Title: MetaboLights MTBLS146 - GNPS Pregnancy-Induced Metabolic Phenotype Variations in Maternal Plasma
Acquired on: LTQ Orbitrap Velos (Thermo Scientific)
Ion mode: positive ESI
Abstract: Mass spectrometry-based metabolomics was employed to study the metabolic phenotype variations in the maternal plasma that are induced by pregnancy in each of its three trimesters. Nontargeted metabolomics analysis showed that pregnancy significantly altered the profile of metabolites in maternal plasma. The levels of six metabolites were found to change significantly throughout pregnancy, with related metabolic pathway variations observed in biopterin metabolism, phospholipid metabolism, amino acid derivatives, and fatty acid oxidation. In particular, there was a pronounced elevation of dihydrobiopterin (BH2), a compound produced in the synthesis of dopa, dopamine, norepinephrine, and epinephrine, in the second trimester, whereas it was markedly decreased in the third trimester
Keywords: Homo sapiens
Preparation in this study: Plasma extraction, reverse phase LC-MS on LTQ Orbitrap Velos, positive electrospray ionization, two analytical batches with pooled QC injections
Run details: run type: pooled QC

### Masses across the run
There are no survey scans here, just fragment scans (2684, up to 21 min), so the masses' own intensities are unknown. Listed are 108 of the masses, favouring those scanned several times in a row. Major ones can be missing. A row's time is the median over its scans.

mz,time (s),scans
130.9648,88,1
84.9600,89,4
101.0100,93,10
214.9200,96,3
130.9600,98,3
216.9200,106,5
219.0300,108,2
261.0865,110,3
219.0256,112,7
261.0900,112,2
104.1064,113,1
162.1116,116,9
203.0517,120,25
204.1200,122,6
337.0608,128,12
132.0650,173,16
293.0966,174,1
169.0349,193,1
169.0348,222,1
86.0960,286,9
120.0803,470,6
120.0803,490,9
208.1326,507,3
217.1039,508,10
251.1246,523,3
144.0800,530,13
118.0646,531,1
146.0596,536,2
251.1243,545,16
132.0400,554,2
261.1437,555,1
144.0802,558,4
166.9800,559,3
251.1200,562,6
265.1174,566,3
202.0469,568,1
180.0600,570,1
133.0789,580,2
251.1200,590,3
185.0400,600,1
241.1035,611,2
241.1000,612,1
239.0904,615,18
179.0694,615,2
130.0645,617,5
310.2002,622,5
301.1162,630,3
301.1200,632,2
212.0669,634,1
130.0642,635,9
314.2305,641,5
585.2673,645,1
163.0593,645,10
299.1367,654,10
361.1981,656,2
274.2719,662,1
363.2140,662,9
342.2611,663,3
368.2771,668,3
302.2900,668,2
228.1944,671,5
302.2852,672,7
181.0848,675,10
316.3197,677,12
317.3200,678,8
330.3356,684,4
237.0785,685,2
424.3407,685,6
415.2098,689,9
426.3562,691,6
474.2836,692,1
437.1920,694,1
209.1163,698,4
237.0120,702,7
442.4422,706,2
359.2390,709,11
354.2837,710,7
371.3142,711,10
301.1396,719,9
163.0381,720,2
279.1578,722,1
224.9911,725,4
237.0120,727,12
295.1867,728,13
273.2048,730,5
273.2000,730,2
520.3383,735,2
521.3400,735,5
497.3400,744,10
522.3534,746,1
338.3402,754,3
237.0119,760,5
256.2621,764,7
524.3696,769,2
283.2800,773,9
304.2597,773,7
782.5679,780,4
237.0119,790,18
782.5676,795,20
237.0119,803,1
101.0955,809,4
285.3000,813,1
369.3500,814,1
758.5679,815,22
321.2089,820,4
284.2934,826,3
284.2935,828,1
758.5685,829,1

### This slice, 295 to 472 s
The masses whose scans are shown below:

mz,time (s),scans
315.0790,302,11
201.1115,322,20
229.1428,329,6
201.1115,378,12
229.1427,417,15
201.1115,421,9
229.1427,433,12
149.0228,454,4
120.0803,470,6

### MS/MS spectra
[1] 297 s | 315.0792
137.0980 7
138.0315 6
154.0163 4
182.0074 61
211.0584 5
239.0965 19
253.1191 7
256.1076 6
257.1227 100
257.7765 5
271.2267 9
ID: Tentative composition C10H16N2NaO8+. A better scan would help confirm this. Much of the strong signal is not assigned to this ion.

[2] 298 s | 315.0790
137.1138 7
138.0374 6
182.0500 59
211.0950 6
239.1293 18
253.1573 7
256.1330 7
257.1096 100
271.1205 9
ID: Tentative composition C10H16N2NaO8+. A better scan would help confirm this. Much of the strong signal is not assigned to this ion.

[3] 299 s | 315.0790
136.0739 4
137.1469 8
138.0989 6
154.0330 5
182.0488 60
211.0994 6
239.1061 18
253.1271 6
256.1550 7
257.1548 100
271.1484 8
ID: Tentative composition C10H16N2NaO8+. A better scan would help confirm this. Much of the strong signal is not assigned to this ion.

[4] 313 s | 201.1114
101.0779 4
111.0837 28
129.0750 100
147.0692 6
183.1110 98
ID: Tentative composition C10H17O4+. A better scan would help confirm this. Much of the strong signal is not assigned to this ion.

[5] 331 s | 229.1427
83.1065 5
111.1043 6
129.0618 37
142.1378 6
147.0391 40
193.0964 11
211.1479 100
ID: Tentative composition C12H21O4+. A better scan would help confirm this. Much of the strong signal is not assigned to this ion.

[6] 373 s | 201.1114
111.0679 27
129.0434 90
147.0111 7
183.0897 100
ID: Tentative composition C10H17O4+. A better scan would help confirm this. Much of the strong signal is not assigned to this ion.

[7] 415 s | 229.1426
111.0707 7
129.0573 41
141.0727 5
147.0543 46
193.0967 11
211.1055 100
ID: The ion is C12H21O4+. A better scan would help confirm this. Much of the strong signal is not assigned to this ion.

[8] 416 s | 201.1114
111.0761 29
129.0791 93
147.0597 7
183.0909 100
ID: Tentative composition C10H17O4+. A better scan would help confirm this. Much of the strong signal is not assigned to this ion.

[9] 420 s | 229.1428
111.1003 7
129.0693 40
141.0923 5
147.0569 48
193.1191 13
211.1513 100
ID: The ion is C12H21O4+. A better scan would help confirm this. Much of the strong signal is not assigned to this ion.

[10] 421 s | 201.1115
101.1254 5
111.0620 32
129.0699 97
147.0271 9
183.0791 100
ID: Tentative composition C10H17O4+. A better scan would help confirm this. Much of the strong signal is not assigned to this ion.

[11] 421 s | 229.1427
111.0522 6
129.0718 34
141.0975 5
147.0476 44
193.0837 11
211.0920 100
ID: Tentative composition C12H21O4+. A better scan would help confirm this. Much of the strong signal is not assigned to this ion.

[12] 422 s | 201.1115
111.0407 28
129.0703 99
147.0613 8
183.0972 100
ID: Tentative composition C10H17O4+. A better scan would help confirm this.

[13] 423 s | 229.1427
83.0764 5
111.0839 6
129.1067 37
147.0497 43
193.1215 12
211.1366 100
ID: Tentative composition C12H21O4+. Much of the strong signal is not assigned to this ion.

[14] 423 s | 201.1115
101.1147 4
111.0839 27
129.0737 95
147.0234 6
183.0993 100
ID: Tentative composition C10H17O4+. A better scan would help confirm this. Much of the strong signal is not assigned to this ion.

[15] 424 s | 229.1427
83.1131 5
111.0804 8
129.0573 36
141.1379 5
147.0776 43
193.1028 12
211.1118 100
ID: Tentative composition C12H21O4+. A better scan would help confirm this. Much of the strong signal is not assigned to this ion.

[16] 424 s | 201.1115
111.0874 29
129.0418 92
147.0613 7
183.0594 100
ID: Tentative composition C10H17O4+. A better scan would help confirm this. Much of the strong signal is not assigned to this ion.

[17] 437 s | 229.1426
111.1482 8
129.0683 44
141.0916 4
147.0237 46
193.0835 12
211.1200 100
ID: Tentative composition C12H21O4+. A better scan would help confirm this. Much of the strong signal is not assigned to this ion.

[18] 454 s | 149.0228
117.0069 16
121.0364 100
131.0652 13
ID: Tentative composition C8H5O3+. A better scan would help confirm this. Much of the strong signal is not assigned to this ion.

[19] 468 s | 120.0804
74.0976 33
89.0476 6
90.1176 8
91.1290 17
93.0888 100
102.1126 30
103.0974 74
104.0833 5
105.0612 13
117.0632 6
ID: Tentative composition C8H10N+. A better scan would help confirm this. Much of the strong signal is not assigned to this ion.

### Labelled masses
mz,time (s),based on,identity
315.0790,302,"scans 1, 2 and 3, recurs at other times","tentatively C10H16N2NaO8+ (the spectrum may be mixed) (perhaps background, or a peak's tail)"
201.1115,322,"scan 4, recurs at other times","tentatively C10H17O4+ (the spectrum may be mixed) (perhaps background, or a peak's tail)"
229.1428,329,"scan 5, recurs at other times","tentatively C12H21O4+ (the spectrum may be mixed) (perhaps background, or a peak's tail)"
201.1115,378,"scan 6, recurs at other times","tentatively C10H17O4+ (the spectrum may be mixed) (perhaps background, or a peak's tail)"
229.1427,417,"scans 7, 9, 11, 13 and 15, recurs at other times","probably C12H21O4+ (the spectrum may be mixed) (perhaps background, or a peak's tail)"
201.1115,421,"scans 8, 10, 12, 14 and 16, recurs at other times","tentatively C10H17O4+ (the spectrum may be mixed) (perhaps background, or a peak's tail)"
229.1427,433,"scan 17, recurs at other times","tentatively C12H21O4+ (the spectrum may be mixed) (perhaps background, or a peak's tail)"
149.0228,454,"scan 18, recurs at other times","tentatively C8H5O3+ (the spectrum may be mixed) (perhaps background, or a peak's tail)"
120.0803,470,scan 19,tentatively C8H10N+ (the spectrum may be mixed)